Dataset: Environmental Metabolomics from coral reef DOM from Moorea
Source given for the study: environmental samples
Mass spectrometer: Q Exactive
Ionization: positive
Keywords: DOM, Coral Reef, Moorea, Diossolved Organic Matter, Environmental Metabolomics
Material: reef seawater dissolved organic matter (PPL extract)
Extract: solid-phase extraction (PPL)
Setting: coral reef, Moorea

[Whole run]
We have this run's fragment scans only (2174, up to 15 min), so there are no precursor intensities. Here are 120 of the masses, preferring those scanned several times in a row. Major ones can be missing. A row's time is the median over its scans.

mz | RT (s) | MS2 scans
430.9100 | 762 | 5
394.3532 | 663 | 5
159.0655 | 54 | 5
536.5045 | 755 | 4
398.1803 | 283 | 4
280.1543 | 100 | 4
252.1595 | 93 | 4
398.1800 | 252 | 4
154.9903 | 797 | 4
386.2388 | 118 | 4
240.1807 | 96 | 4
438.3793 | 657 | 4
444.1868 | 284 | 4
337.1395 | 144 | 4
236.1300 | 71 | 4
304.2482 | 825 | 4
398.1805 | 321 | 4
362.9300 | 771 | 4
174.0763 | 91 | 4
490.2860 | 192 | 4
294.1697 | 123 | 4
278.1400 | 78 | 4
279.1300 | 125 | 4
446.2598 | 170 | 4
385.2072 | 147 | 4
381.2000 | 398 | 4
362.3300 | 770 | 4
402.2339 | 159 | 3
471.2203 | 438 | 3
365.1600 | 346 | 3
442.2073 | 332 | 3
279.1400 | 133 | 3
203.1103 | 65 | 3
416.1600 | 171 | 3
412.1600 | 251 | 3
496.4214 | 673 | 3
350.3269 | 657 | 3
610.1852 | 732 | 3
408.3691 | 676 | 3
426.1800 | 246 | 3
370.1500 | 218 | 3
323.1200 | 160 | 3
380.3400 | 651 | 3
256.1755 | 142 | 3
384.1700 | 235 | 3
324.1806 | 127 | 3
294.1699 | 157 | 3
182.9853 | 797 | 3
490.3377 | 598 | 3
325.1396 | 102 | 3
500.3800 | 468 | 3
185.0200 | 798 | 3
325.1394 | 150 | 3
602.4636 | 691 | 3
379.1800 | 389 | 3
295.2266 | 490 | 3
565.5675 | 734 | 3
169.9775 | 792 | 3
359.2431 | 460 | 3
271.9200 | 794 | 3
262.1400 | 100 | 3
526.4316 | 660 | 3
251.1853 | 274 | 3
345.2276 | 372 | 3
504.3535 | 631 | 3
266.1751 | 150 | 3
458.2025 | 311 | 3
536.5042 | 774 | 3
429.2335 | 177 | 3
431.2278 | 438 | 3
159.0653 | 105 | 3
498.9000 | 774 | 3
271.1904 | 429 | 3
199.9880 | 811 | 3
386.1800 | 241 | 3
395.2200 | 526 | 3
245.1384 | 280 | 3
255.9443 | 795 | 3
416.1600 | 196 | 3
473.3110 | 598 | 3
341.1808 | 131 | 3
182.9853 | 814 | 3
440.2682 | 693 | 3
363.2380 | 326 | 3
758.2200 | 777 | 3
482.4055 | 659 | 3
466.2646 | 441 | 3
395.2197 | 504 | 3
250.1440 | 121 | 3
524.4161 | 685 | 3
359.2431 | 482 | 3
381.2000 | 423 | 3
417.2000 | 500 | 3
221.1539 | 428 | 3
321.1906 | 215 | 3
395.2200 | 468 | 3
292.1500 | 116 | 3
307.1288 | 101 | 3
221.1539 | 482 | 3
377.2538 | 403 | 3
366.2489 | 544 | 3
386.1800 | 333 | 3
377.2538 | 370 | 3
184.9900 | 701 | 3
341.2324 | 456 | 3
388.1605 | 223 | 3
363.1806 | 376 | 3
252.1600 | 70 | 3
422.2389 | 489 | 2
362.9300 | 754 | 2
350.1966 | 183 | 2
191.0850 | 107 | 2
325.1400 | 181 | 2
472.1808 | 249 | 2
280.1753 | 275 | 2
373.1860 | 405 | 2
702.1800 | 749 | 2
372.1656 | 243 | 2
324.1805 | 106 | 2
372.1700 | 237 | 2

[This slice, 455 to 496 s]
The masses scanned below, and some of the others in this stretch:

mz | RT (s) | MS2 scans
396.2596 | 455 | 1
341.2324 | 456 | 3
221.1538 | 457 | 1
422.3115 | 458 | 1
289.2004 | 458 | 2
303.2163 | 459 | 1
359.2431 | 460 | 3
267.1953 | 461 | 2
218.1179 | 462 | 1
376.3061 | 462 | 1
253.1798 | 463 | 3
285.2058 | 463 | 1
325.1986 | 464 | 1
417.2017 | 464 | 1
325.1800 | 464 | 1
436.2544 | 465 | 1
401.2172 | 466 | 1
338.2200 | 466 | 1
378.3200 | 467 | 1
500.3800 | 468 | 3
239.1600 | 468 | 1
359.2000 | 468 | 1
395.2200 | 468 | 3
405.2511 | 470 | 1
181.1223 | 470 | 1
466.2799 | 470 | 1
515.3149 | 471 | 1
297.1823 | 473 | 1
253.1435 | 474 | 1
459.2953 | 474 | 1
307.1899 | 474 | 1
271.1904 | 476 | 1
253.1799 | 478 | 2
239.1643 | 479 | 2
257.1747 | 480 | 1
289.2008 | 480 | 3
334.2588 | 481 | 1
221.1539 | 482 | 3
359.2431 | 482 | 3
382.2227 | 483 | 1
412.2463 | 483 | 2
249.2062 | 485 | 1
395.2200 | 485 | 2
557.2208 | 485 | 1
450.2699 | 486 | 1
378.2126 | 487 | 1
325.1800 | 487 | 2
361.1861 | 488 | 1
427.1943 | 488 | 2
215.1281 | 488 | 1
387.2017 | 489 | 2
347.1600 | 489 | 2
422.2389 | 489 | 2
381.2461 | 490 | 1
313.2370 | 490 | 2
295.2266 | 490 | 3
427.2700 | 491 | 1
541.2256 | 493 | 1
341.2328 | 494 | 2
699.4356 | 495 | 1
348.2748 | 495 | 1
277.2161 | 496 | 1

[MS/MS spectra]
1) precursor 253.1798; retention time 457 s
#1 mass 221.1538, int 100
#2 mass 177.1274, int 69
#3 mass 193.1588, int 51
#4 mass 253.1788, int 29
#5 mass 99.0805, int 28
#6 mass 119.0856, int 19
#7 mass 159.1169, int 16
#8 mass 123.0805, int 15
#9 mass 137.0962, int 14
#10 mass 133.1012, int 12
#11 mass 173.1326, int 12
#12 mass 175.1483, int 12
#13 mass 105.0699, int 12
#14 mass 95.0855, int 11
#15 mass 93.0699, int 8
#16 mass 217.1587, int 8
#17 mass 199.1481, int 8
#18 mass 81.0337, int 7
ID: Composition C15H25O3+; not identified further. (p = 1.00).
Peaks:
  81.0337: C5H5O+
  93.0699: C7H9+
  95.0855: C7H11+
  99.0805: C6H11O+
  105.0699: C8H9+
  119.0856: C9H11+
  123.0805: C8H11O+
  133.1012: C10H13+
  137.0962: C9H13O+
  159.1169: C12H15+
  173.1326: C13H17+
  175.1483: C13H19+ (loss of C2H6O3)
  177.1274: C12H17O+ (loss of C3H8O2)
  193.1588: C13H21O+ (loss of C2H4O2)
  199.1481: C15H19+ (loss of 3 H2O)
  217.1587: C15H21O+ (loss of 2 H2O)
  221.1538: C14H21O2+ (loss of CH4O)
  253.1788: C15H25O3+ precursor

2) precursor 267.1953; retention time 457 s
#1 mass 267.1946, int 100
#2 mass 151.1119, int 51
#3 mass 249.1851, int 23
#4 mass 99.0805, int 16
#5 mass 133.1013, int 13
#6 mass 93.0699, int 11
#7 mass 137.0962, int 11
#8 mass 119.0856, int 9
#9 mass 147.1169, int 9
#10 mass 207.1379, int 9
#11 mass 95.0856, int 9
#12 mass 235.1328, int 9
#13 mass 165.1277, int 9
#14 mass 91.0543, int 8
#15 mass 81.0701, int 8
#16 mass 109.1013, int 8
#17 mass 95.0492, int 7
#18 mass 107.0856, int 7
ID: Level 3: related to the [M+H]+ ion of 1-methyl-4-(6-methylhept-5-en-2-yl)-2,3-dioxabicyclo[2.2.2]oct-5-ene, CC(C)=CCCC(C)C12C=CC(C)(CC1)OO2, with +CH2O (+30.0106 Da). Formula C16H26O3, [M+H]+. Treat the relationship as a lead only.
Peaks:
  81.0701: C6H9+
  91.0543: C7H7+
  93.0699: C7H9+
  95.0492: C6H7O+
  95.0856: C7H11+
  99.0805: C6H11O+
  107.0856: C8H11+
  109.1013: C8H13+
  119.0856: C9H11+
  133.1013: C10H13+
  137.0962: C9H13O+
  147.1169: C11H15+
  151.1119: C10H15O+
  165.1277: C11H17O+
  249.1851: C16H25O2+ (loss of H2O)
  267.1946: C16H27O3+ precursor

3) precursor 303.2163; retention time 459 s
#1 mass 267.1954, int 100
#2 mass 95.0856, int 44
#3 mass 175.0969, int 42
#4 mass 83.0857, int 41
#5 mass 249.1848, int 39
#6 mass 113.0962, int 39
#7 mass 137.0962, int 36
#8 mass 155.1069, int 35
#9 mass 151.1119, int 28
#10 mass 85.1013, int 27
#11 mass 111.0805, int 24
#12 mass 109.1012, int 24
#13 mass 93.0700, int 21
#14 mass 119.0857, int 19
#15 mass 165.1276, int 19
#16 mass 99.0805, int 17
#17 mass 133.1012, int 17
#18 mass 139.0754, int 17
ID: Ion C16H31O5+, likely [M+H]+ of C16H30O5; structure open. (p = 0.84).
Peaks:
  83.0857: C6H11+
  85.1013: C6H13+
  93.0700: C7H9+
  95.0856: C7H11+
  99.0805: C6H11O+
  109.1012: C8H13+
  111.0805: C7H11O+
  113.0962: C7H13O+
  119.0857: C9H11+
  133.1012: C10H13+
  137.0962: C9H13O+
  139.0754: C8H11O2+
  151.1119: C10H15O+
  155.1069: C9H15O2+
  165.1276: C11H17O+
  175.0969: C8H15O4+
  249.1848: C16H25O2+ (loss of 3 H2O)
  267.1954: C16H27O3+ (loss of 2 H2O)

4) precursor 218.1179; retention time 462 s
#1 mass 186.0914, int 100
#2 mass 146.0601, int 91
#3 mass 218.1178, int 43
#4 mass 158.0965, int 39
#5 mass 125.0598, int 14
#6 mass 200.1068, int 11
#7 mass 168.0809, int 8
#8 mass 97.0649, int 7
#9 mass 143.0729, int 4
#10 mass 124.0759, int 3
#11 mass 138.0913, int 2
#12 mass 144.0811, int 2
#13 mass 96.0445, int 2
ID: Ion C13H16NO2+, likely [M+H]+ of C13H15NO2; structure open. (p = 0.77).
Peaks:
  97.0649: C6H9O+
  125.0598: C7H9O2+ (loss of C6H7N)
  146.0601: C9H8NO+ (loss of C4H8O)
  158.0965: C11H12N+ (loss of C2H4O2)
  168.0809: C12H10N+
  186.0914: C12H12NO+ (loss of CH4O)
  200.1068: C13H14NO+ (loss of H2O)
  218.1178: C13H16NO2+ precursor

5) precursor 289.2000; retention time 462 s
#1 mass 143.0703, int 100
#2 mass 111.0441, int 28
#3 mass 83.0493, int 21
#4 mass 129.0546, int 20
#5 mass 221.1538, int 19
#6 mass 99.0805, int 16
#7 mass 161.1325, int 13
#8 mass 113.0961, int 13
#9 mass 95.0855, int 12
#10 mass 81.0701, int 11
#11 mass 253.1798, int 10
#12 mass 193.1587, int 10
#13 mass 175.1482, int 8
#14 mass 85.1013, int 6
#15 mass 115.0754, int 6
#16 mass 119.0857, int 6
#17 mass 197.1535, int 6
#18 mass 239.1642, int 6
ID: Ion C15H29O5+, likely [M+H]+ of C15H28O5; structure open. (p = 0.99).
Peaks:
  81.0701: C6H9+
  83.0493: C5H7O+
  85.1013: C6H13+
  95.0855: C7H11+
  99.0805: C6H11O+
  111.0441: C6H7O2+
  113.0961: C7H13O+
  115.0754: C6H11O2+
  119.0857: C9H11+
  129.0546: C6H9O3+
  143.0703: C7H11O3+
  161.1325: C12H17+
  175.1482: C13H19+
  193.1587: C13H21O+
  197.1535: C12H21O2+ (loss of C3H8O3)
  221.1538: C14H21O2+
  239.1642: C14H23O3+
  253.1798: C15H25O3+ (loss of 2 H2O)

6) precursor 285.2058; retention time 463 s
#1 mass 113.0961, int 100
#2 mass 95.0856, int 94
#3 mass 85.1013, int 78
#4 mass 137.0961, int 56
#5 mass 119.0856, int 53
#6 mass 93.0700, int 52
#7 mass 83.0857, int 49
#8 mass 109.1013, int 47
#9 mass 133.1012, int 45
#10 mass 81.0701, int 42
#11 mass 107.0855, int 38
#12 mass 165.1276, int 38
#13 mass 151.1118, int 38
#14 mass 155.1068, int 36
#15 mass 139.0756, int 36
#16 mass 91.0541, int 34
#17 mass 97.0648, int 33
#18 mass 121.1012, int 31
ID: Composition C16H29O4+; not identified further. (p = 1.00).
Peaks:
  81.0701: C6H9+
  83.0857: C6H11+
  85.1013: C6H13+
  91.0541: C7H7+
  93.0700: C7H9+
  95.0856: C7H11+
  97.0648: C6H9O+
  107.0855: C8H11+
  109.1013: C8H13+
  113.0961: C7H13O+
  119.0856: C9H11+
  121.1012: C9H13+
  133.1012: C10H13+
  137.0961: C9H13O+
  139.0756: C8H11O2+
  151.1118: C10H15O+
  155.1068: C9H15O2+
  165.1276: C11H17O+

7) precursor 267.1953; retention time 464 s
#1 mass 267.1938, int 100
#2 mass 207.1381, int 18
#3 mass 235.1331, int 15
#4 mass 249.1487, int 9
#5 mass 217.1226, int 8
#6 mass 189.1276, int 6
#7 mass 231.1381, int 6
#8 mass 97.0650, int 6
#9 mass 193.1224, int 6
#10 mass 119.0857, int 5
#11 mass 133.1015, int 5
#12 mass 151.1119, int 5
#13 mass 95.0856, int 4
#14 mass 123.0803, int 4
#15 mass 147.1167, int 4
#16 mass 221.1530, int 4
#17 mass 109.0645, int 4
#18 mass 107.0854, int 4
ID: Elutes with scan 3, and together they fit one molecule, C16H30O5, as [M+H]+ there and [M+H-2H2O]+ here. Going by this scan only: Mass differences fit C2H6O to 221.1530. Small ions: 151.1119 C10H15O+, 147.1167 C11H15+, 133.1015 C10H13+, 123.0803 C8H11O+, 119.0857 C9H11+, 109.0645 C7H9O+, 107.0854 C8H11+, 97.0650 C6H9O+, 95.0856 C7H11+.

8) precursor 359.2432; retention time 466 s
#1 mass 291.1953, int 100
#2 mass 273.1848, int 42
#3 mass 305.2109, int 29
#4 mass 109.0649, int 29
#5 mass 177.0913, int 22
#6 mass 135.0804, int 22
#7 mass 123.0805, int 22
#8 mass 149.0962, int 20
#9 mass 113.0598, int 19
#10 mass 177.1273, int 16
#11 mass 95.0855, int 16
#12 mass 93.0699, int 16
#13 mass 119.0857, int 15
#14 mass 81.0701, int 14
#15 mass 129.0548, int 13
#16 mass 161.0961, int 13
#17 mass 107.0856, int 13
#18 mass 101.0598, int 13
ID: Ion C19H35O6+, likely [M+H]+ of C19H34O6; structure open. (p = 0.92).
Peaks:
  81.0701: C6H9+
  93.0699: C7H9+
  95.0855: C7H11+
  101.0598: C5H9O2+
  107.0856: C8H11+
  109.0649: C7H9O+
  113.0598: C6H9O2+
  119.0857: C9H11+
  123.0805: C8H11O+
  129.0548: C6H9O3+
  135.0804: C9H11O+
  149.0962: C10H13O+
  161.0961: C11H13O+
  177.0913: C11H13O2+
  177.1273: C12H17O+
  273.1848: C18H25O2+
  291.1953: C18H27O3+
  305.2109: C19H29O3+ (loss of 3 H2O)

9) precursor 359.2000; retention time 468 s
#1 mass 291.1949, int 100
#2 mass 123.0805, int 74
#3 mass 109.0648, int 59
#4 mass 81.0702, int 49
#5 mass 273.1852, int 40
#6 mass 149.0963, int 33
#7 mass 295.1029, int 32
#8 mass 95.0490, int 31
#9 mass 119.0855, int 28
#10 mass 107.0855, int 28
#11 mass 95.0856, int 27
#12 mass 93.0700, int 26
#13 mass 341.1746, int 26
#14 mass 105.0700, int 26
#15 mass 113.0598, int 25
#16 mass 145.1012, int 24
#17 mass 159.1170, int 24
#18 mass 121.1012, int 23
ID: Tentative composition C20H32KO3+. (p = 0.87).
Peaks:
  81.0702: C6H9+
  93.0700: C7H9+
  95.0490: C6H7O+
  95.0856: C7H11+
  105.0700: C8H9+
  107.0855: C8H11+
  109.0648: C7H9O+
  113.0598: C6H9O2+
  119.0855: C9H11+
  121.1012: C9H13+
  123.0805: C8H11O+
  145.1012: C11H13+
  149.0963: C10H13O+
  159.1170: C12H15+
  273.1852: C18H25O2+
  291.1949: C18H27O3+ (loss of C2H5K)

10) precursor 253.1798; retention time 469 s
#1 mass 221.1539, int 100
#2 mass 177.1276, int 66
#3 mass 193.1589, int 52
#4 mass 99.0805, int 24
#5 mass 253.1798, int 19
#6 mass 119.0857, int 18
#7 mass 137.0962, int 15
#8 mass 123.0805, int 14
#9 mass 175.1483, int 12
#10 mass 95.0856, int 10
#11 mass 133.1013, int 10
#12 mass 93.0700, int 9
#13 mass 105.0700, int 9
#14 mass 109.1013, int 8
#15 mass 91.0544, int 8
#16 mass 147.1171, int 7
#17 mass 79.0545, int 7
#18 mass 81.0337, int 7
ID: Ion C15H25O3+, likely [M+H]+ of C15H24O3; structure open. (p = 0.75).
Peaks:
  79.0545: C6H7+
  81.0337: C5H5O+
  91.0544: C7H7+
  93.0700: C7H9+
  95.0856: C7H11+
  99.0805: C6H11O+
  105.0700: C8H9+
  109.1013: C8H13+
  119.0857: C9H11+
  123.0805: C8H11O+
  133.1013: C10H13+
  137.0962: C9H13O+
  147.1171: C11H15+
  175.1483: C13H19+ (loss of C2H6O3)
  177.1276: C12H17O+ (loss of C3H8O2)
  193.1589: C13H21O+ (loss of C2H4O2)
  221.1539: C14H21O2+ (loss of CH4O)
  253.1798: C15H25O3+ precursor

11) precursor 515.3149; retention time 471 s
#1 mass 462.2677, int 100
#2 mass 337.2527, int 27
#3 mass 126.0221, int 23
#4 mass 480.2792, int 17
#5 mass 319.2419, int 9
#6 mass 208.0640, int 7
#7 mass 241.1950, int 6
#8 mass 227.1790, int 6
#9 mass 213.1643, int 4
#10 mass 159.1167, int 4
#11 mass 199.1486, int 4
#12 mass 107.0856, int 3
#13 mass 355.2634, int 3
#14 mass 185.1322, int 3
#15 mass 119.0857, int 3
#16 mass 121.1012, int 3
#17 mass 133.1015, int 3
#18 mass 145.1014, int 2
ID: Level 3: related to the [M+NH4]+ ion of Taurochenodeoxycholic acid, CC(CCC(=O)NCCS(=O)(=O)O)C1CCC2C3C(O)CC4CC(O)CCC4(C)C3CCC12C, with -H2 (-2.0157 Da). That gives C26H43NO6S ([M+NH4]+). Reads as two fewer hydrogens (one more ring or double bond). The link is tentative.
Peaks:
  107.0856: C8H11+
  119.0857: C9H11+
  121.1012: C9H13+
  126.0221: C2H8NO3S+
  133.1015: C10H13+
  145.1014: C11H13+
  159.1167: C12H15+
  185.1322: C14H17+
  199.1486: C15H19+
  208.0640: C7H14NO4S+
  213.1643: C16H21+
  241.1950: C18H25+
  462.2677: C26H40NO4S+ (loss of 2 H2O + NH3)
  480.2792: C26H42NO5S+ (loss of H2O + NH3)

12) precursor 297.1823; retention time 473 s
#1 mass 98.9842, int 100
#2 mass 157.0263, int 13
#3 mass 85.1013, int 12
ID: Small ions: 85.1013 C6H13+. Formula candidates: C13H30O5P+, score 0.27.

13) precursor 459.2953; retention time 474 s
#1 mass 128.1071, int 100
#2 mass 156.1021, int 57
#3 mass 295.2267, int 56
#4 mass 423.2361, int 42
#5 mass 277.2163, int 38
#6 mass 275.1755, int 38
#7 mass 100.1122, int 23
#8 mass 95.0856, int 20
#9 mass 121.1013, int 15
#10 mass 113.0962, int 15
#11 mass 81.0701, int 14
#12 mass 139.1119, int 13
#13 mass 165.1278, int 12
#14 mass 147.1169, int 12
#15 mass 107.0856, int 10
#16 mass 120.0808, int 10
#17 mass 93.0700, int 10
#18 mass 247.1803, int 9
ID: Small ions: 165.1278 C11H17O+, 156.1021 C8H14NO2+, 147.1169 C11H15+, 139.1119 C9H15O+, 128.1071 C7H14NO+, 121.1013 C9H13+, 120.0808 C8H10N+, 113.0962 C7H13O+, 107.0856 C8H11+, 100.1122 C6H14N+, 95.0856 C7H11+, 93.0700 C7H9+, 81.0701 C6H9+.

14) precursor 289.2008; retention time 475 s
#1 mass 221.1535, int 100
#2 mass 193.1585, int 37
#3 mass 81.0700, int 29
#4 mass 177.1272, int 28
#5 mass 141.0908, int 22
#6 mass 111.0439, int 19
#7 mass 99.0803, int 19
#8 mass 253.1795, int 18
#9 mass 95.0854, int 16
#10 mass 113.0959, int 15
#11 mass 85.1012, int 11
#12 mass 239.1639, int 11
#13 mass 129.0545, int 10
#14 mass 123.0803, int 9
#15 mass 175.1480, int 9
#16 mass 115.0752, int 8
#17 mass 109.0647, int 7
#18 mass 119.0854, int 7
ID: Ion C15H29O5+, likely [M+H]+ of C15H28O5; structure open. (p = 0.99).
Peaks:
  81.0700: C6H9+
  85.1012: C6H13+
  95.0854: C7H11+
  99.0803: C6H11O+
  109.0647: C7H9O+
  111.0439: C6H7O2+
  113.0959: C7H13O+
  115.0752: C6H11O2+
  119.0854: C9H11+
  123.0803: C8H11O+
  129.0545: C6H9O3+
  141.0908: C8H13O2+
  175.1480: C13H19+
  177.1272: C12H17O+
  193.1585: C13H21O+
  221.1535: C14H21O2+
  239.1639: C14H23O3+
  253.1795: C15H25O3+ (loss of 2 H2O)

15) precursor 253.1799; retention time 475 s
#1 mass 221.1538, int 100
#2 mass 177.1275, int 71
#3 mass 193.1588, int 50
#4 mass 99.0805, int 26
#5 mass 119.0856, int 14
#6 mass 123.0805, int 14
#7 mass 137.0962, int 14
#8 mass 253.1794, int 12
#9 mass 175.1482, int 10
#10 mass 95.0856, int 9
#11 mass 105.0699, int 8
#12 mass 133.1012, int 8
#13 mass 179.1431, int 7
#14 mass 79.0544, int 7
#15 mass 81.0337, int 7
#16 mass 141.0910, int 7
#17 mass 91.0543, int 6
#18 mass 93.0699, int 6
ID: Composition C15H25O3+; not identified further. (p = 1.00).
Peaks:
  79.0544: C6H7+
  81.0337: C5H5O+
  91.0543: C7H7+
  93.0699: C7H9+
  95.0856: C7H11+
  99.0805: C6H11O+
  105.0699: C8H9+
  119.0856: C9H11+
  123.0805: C8H11O+
  133.1012: C10H13+
  137.0962: C9H13O+
  141.0910: C8H13O2+
  175.1482: C13H19+ (loss of C2H6O3)
  177.1275: C12H17O+ (loss of C3H8O2)
  179.1431: C12H19O+ (loss of C3H6O2)
  193.1588: C13H21O+ (loss of C2H4O2)
  221.1538: C14H21O2+ (loss of CH4O)
  253.1794: C15H25O3+ precursor

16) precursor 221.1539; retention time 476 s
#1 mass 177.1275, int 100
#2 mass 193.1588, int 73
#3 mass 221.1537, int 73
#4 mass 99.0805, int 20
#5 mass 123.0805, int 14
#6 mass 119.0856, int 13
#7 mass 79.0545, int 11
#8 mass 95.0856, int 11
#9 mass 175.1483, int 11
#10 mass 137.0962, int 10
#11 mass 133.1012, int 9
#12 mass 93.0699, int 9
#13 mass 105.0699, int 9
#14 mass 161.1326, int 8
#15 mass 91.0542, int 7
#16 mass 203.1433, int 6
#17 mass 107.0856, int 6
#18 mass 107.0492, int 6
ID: Composition C14H21O2+; not identified further. (p = 1.00).
Peaks:
  79.0545: C6H7+
  91.0542: C7H7+
  93.0699: C7H9+
  95.0856: C7H11+
  99.0805: C6H11O+
  105.0699: C8H9+
  107.0492: C7H7O+
  107.0856: C8H11+
  119.0856: C9H11+
  123.0805: C8H11O+ (loss of C6H10O)
  133.1012: C10H13+ (loss of C4H8O2)
  137.0962: C9H13O+ (loss of C5H8O)
  161.1326: C12H17+ (loss of C2H4O2)
  175.1483: C13H19+ (loss of CH2O2)
  177.1275: C12H17O+ (loss of C2H4O)
  193.1588: C13H21O+ (loss of CO)
  203.1433: C14H19O+ (loss of H2O)
  221.1537: C14H21O2+ precursor

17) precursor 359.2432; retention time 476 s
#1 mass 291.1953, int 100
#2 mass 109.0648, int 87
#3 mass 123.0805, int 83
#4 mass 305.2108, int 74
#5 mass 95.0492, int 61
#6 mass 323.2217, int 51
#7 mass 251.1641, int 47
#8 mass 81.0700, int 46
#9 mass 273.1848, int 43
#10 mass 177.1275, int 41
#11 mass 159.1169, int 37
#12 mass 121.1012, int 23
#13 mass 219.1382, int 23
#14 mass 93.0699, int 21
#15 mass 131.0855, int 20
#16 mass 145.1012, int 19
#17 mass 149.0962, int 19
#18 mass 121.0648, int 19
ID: Ion C19H35O6+, likely [M+H]+ of C19H34O6; structure open. (p = 0.97).
Peaks:
  81.0700: C6H9+
  93.0699: C7H9+
  95.0492: C6H7O+
  109.0648: C7H9O+
  121.0648: C8H9O+
  121.1012: C9H13+
  123.0805: C8H11O+
  131.0855: C10H11+
  145.1012: C11H13+
  149.0962: C10H13O+
  159.1169: C12H15+
  177.1275: C12H17O+
  273.1848: C18H25O2+
  291.1953: C18H27O3+
  305.2108: C19H29O3+ (loss of 3 H2O)
  323.2217: C19H31O4+ (loss of 2 H2O)

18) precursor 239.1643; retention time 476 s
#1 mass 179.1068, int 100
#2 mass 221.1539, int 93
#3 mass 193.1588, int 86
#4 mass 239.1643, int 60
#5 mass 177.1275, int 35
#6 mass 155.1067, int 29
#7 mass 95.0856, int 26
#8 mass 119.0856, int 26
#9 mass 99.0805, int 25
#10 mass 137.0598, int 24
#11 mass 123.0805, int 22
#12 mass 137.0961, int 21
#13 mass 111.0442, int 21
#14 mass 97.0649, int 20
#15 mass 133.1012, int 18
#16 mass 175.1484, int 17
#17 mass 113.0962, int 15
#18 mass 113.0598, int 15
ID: Composition C14H23O3+; not identified further. (p = 1.00).
Peaks:
  95.0856: C7H11+
  97.0649: C6H9O+
  99.0805: C6H11O+
  111.0442: C6H7O2+
  113.0598: C6H9O2+
  113.0962: C7H13O+
  119.0856: C9H11+
  123.0805: C8H11O+
  133.1012: C10H13+
  137.0598: C8H9O2+
  137.0961: C9H13O+
  155.1067: C9H15O2+ (loss of C5H8O)
  175.1484: C13H19+ (loss of CH2O2 + H2O)
  177.1275: C12H17O+ (loss of C2H6O2)
  179.1068: C11H15O2+ (loss of C3H8O)
  193.1588: C13H21O+ (loss of CH2O2)
  221.1539: C14H21O2+ (loss of H2O)
  239.1643: C14H23O3+ precursor

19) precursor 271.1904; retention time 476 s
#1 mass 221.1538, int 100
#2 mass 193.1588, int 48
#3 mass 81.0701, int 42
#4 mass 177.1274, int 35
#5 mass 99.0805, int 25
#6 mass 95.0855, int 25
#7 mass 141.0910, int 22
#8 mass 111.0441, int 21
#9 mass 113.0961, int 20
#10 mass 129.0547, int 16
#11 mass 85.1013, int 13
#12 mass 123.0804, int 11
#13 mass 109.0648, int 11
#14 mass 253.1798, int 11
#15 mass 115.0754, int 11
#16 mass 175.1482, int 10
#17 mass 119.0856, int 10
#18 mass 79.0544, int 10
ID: Ion C15H27O4+, likely [M+H]+ of C15H26O4; structure open. (p = 0.86).
Peaks:
  79.0544: C6H7+
  81.0701: C6H9+
  85.1013: C6H13+
  95.0855: C7H11+
  99.0805: C6H11O+
  109.0648: C7H9O+
  111.0441: C6H7O2+
  113.0961: C7H13O+
  115.0754: C6H11O2+
  119.0856: C9H11+
  123.0804: C8H11O+
  129.0547: C6H9O3+
  141.0910: C8H13O2+
  175.1482: C13H19+
  177.1274: C12H17O+
  193.1588: C13H21O+ (loss of C2H6O3)
  221.1538: C14H21O2+
  253.1798: C15H25O3+ (loss of H2O)

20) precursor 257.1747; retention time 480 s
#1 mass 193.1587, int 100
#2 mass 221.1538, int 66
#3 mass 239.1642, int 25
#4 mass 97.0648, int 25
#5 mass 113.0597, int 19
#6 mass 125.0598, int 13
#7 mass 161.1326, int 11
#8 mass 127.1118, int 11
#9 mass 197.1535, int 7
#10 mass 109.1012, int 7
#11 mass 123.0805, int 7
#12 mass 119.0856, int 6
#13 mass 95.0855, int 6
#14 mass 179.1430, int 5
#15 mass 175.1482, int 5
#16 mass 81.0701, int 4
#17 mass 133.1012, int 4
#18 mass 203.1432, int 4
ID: Composition C14H25O4+; not identified further. (p = 1.00).
Peaks:
  81.0701: C6H9+
  95.0855: C7H11+
  97.0648: C6H9O+
  109.1012: C8H13+
  113.0597: C6H9O2+
  119.0856: C9H11+
  123.0805: C8H11O+
  125.0598: C7H9O2+
  127.1118: C8H15O+
  133.1012: C10H13+
  161.1326: C12H17+
  175.1482: C13H19+
  179.1430: C12H19O+ (loss of C2H6O3)
  193.1587: C13H21O+ (loss of CH2O2 + H2O)
  197.1535: C12H21O2+ (loss of C2H4O2)
  203.1432: C14H19O+ (loss of 3 H2O)
  221.1538: C14H21O2+ (loss of 2 H2O)
  239.1642: C14H23O3+ (loss of H2O)

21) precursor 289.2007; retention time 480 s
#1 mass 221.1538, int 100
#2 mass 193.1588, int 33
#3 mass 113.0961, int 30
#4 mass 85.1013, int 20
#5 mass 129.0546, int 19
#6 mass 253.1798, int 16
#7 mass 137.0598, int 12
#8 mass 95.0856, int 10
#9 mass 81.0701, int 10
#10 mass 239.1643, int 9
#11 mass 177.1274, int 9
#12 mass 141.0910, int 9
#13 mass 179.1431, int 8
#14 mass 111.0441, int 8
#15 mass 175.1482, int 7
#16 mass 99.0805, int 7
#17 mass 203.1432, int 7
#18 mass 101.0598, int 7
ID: Ion C15H29O5+, likely [M+H]+ of C15H28O5; structure open. (p = 1.00).
Peaks:
  81.0701: C6H9+
  85.1013: C6H13+
  95.0856: C7H11+
  99.0805: C6H11O+
  101.0598: C5H9O2+
  111.0441: C6H7O2+
  113.0961: C7H13O+
  129.0546: C6H9O3+
  137.0598: C8H9O2+
  141.0910: C8H13O2+
  175.1482: C13H19+
  177.1274: C12H17O+
  179.1431: C12H19O+
  193.1588: C13H21O+
  203.1432: C14H19O+
  221.1538: C14H21O2+
  239.1643: C14H23O3+
  253.1798: C15H25O3+ (loss of 2 H2O)

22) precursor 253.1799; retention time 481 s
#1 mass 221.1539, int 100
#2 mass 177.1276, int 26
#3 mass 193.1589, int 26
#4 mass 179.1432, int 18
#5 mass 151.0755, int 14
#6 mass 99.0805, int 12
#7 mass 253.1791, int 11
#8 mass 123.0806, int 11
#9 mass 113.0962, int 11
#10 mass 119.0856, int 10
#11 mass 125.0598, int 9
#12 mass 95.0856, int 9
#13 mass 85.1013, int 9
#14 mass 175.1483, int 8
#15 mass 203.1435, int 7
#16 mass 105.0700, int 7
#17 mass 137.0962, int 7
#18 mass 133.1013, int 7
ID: Composition C15H25O3+; not identified further. (p = 1.00).
Peaks:
  85.1013: C6H13+
  95.0856: C7H11+
  99.0805: C6H11O+
  105.0700: C8H9+
  113.0962: C7H13O+
  119.0856: C9H11+
  123.0806: C8H11O+
  125.0598: C7H9O2+
  133.1013: C10H13+
  137.0962: C9H13O+
  151.0755: C9H11O2+
  175.1483: C13H19+ (loss of C2H6O3)
  177.1276: C12H17O+ (loss of C3H8O2)
  179.1432: C12H19O+ (loss of C3H6O2)
  193.1589: C13H21O+ (loss of C2H4O2)
  203.1435: C14H19O+
  221.1539: C14H21O2+ (loss of CH4O)
  253.1791: C15H25O3+ precursor

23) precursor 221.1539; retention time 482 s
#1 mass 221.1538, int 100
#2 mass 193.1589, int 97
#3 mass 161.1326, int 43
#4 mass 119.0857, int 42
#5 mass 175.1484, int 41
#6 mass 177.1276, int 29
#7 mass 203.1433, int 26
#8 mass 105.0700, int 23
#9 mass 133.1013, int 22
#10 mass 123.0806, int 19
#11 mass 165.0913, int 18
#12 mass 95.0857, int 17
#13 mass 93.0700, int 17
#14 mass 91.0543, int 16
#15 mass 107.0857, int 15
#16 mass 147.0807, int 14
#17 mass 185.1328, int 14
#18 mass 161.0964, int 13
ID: Composition C14H21O2+; not identified further. (p = 1.00).
Peaks:
  91.0543: C7H7+
  93.0700: C7H9+
  95.0857: C7H11+
  105.0700: C8H9+
  107.0857: C8H11+
  119.0857: C9H11+
  123.0806: C8H11O+ (loss of C6H10O)
  133.1013: C10H13+ (loss of C4H8O2)
  147.0807: C10H11O+ (loss of C4H10O)
  161.0964: C11H13O+ (loss of C3H8O)
  161.1326: C12H17+ (loss of C2H4O2)
  165.0913: C10H13O2+ (loss of C4H8)
  175.1484: C13H19+ (loss of CH2O2)
  177.1276: C12H17O+ (loss of C2H4O)
  185.1328: C14H17+ (loss of 2 H2O)
  193.1589: C13H21O+ (loss of CO)
  203.1433: C14H19O+ (loss of H2O)
  221.1538: C14H21O2+ precursor

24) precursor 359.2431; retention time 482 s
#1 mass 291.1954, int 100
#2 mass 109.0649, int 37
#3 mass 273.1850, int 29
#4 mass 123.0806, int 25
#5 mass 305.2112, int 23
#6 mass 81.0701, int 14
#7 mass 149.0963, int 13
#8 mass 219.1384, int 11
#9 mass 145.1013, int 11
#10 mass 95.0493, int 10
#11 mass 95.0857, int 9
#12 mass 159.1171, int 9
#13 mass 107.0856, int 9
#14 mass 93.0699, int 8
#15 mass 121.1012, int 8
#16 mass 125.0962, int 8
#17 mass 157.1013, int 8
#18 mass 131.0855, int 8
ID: Ion C19H35O6+, likely [M+H]+ of C19H34O6; structure open. (p = 0.95). Likely class: Fatty Acyls.
Peaks:
  81.0701: C6H9+
  93.0699: C7H9+
  95.0493: C6H7O+
  95.0857: C7H11+
  107.0856: C8H11+
  109.0649: C7H9O+
  121.1012: C9H13+
  123.0806: C8H11O+
  125.0962: C8H13O+
  131.0855: C10H11+
  145.1013: C11H13+
  149.0963: C10H13O+
  157.1013: C12H13+
  159.1171: C12H15+
  273.1850: C18H25O2+
  291.1954: C18H27O3+
  305.2112: C19H29O3+ (loss of 3 H2O)

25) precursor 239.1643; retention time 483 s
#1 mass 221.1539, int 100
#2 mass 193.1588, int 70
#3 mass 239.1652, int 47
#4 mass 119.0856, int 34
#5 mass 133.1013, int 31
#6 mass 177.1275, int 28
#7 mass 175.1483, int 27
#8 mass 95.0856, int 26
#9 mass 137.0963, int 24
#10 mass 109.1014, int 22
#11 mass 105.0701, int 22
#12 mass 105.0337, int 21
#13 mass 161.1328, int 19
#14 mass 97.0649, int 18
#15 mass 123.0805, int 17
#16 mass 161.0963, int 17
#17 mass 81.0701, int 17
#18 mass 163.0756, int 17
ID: Composition C14H23O3+; not identified further. (p = 1.00).
Peaks:
  81.0701: C6H9+
  95.0856: C7H11+
  97.0649: C6H9O+
  105.0337: C7H5O+
  105.0701: C8H9+
  109.1014: C8H13+
  119.0856: C9H11+
  123.0805: C8H11O+
  133.1013: C10H13+
  137.0963: C9H13O+
  161.0963: C11H13O+
  161.1328: C12H17+ (loss of C2H6O3)
  175.1483: C13H19+ (loss of CH2O2 + H2O)
  177.1275: C12H17O+ (loss of C2H6O2)
  193.1588: C13H21O+ (loss of CH2O2)
  221.1539: C14H21O2+ (loss of H2O)
  239.1652: C14H23O3+ precursor

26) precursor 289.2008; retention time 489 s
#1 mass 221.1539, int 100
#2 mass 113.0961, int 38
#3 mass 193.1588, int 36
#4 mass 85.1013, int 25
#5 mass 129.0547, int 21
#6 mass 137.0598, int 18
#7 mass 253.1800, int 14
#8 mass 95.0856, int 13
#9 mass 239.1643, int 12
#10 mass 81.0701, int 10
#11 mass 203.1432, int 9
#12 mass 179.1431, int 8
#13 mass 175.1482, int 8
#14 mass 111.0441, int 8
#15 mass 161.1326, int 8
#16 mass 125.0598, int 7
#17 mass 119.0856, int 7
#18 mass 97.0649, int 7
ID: Ion C15H29O5+, likely [M+H]+ of C15H28O5; structure open. (p = 1.00).
Peaks:
  81.0701: C6H9+
  85.1013: C6H13+
  95.0856: C7H11+
  97.0649: C6H9O+
  111.0441: C6H7O2+
  113.0961: C7H13O+
  119.0856: C9H11+
  125.0598: C7H9O2+
  129.0547: C6H9O3+
  137.0598: C8H9O2+
  161.1326: C12H17+
  175.1482: C13H19+
  179.1431: C12H19O+
  193.1588: C13H21O+
  203.1432: C14H19O+
  221.1539: C14H21O2+
  239.1643: C14H23O3+
  253.1800: C15H25O3+ (loss of 2 H2O)

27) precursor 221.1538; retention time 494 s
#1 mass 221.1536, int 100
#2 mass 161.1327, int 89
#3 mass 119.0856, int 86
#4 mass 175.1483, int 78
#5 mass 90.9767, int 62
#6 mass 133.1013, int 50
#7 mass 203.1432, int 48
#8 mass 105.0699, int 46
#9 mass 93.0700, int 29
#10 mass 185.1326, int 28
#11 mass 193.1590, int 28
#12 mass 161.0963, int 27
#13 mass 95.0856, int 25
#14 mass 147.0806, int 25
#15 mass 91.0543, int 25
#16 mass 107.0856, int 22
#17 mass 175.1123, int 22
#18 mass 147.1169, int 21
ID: Composition C14H21O2+; not identified further. (p = 1.00).
Peaks:
  91.0543: C7H7+
  93.0700: C7H9+
  95.0856: C7H11+
  105.0699: C8H9+
  107.0856: C8H11+
  119.0856: C9H11+
  133.1013: C10H13+ (loss of C4H8O2)
  147.0806: C10H11O+ (loss of C4H10O)
  147.1169: C11H15+ (loss of C3H6O2)
  161.0963: C11H13O+ (loss of C3H8O)
  161.1327: C12H17+ (loss of C2H4O2)
  175.1123: C12H15O+ (loss of C2H6O)
  175.1483: C13H19+ (loss of CH2O2)
  185.1326: C14H17+ (loss of 2 H2O)
  193.1590: C13H21O+ (loss of CO)
  203.1432: C14H19O+ (loss of H2O)
  221.1536: C14H21O2+ precursor

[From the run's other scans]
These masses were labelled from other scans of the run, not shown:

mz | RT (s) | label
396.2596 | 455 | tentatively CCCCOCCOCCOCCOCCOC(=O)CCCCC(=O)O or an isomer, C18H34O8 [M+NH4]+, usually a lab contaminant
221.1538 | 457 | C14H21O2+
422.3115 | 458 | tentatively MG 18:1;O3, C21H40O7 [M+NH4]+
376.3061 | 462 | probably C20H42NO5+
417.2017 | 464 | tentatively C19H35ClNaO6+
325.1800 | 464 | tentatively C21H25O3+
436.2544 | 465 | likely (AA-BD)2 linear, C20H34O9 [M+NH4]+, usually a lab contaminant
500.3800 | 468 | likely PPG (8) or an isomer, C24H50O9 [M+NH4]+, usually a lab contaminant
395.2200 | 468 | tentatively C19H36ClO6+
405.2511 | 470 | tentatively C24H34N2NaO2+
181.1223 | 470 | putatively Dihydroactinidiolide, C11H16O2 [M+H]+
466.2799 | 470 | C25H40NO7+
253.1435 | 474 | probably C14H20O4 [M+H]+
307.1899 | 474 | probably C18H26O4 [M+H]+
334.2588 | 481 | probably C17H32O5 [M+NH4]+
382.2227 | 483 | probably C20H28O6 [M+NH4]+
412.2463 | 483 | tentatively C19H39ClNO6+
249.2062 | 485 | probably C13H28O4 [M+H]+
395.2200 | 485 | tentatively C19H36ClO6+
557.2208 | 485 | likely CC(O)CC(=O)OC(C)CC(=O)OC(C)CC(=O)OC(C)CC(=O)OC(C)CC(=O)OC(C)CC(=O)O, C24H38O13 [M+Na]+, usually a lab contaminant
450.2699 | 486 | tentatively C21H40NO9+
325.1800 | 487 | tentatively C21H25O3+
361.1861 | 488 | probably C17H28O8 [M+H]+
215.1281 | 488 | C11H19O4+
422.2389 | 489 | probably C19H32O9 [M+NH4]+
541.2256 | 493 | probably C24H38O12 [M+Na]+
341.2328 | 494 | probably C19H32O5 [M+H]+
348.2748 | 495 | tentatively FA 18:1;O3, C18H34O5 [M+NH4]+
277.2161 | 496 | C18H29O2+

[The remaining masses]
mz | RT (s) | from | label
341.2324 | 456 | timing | probably [M+H-H2O]+ of the molecule that gives 359.2431 (C19H34O6)
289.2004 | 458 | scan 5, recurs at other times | probably C15H28O5 [M+H]+ (perhaps background, or a peak's tail)
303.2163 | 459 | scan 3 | probably C16H30O5 [M+H]+
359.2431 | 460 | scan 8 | probably C19H34O6 [M+H]+
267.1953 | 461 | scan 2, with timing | probably [M+H-2H2O]+ of the molecule that gives 303.2163 (C16H30O5)
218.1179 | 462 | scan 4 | probably C13H15NO2 [M+H]+
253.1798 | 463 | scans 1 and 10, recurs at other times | probably C15H24O3 [M+H]+ (perhaps background, or a peak's tail)
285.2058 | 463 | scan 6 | C16H29O4+
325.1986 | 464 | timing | probably [M+Na]+ of the molecule that gives 303.2163 (C16H30O5)
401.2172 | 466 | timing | probably [M+H-H2O]+ of the molecule that gives 436.2544 (likely (AA-BD)2 linear), usually a lab contaminant
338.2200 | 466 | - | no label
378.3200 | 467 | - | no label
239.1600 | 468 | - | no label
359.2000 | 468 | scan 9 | tentatively C20H32KO3+
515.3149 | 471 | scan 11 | probably C26H43NO6S [M+NH4]+
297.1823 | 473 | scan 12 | no label
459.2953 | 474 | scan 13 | no label
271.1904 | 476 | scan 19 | probably C15H26O4 [M+H]+
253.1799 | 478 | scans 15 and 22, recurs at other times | C15H25O3+ (perhaps background, or a peak's tail)
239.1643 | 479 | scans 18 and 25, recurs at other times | C14H23O3+ (perhaps background, or a peak's tail)
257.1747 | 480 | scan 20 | C14H25O4+
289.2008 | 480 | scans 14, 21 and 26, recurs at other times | probably C15H28O5 [M+H]+ (perhaps background, or a peak's tail)
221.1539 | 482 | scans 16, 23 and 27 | C14H21O2+
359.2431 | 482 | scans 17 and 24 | probably C19H34O6 [M+H]+
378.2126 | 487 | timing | probably [M+NH4]+ of the molecule that gives 361.1861 (C17H28O8)
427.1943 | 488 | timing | probably [M+Na]+ of the molecule that gives 422.2389 (C19H32O9)
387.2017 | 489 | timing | probably [M+H-H2O]+ of the molecule that gives 422.2389 (C19H32O9)
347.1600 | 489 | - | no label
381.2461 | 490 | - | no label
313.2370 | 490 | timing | probably [M+H-H2O]+ of the molecule that gives 348.2748 (tentatively FA 18:1;O3)
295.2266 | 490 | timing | probably [M+H-2H2O]+ of the molecule that gives 348.2748 (tentatively FA 18:1;O3)
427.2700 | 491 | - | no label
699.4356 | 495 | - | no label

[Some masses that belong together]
- At 459 s, 3 masses probably come from one molecule, C16H30O5: 303.2163 [M+H]+, 325.1986 [M+Na]+ and 267.1953 [M+H-2H2O]+.
- At 460 s, 2 masses probably come from one molecule, C19H34O6: 359.2431 [M+H]+ and 341.2324 [M+H-H2O]+.
- At 465 s, 2 masses probably come from one molecule, likely (AA-BD)2 linear (C20H34O9), usually a lab contaminant: 436.2544 [M+NH4]+ and 401.2172 [M+H-H2O]+.
- At 488 s, 2 masses probably come from one molecule, C17H28O8: 361.1861 [M+H]+ and 378.2126 [M+NH4]+.
- At 489 s, 3 masses probably come from one molecule, C19H32O9: 422.2389 [M+NH4]+, 427.1943 [M+Na]+ and 387.2017 [M+H-H2O]+.
- At 495 s, 3 masses probably come from one molecule, tentatively FA 18:1;O3 (C18H34O5): 348.2748 [M+NH4]+, 313.2370 [M+H-H2O]+ and 295.2266 [M+H-2H2O]+.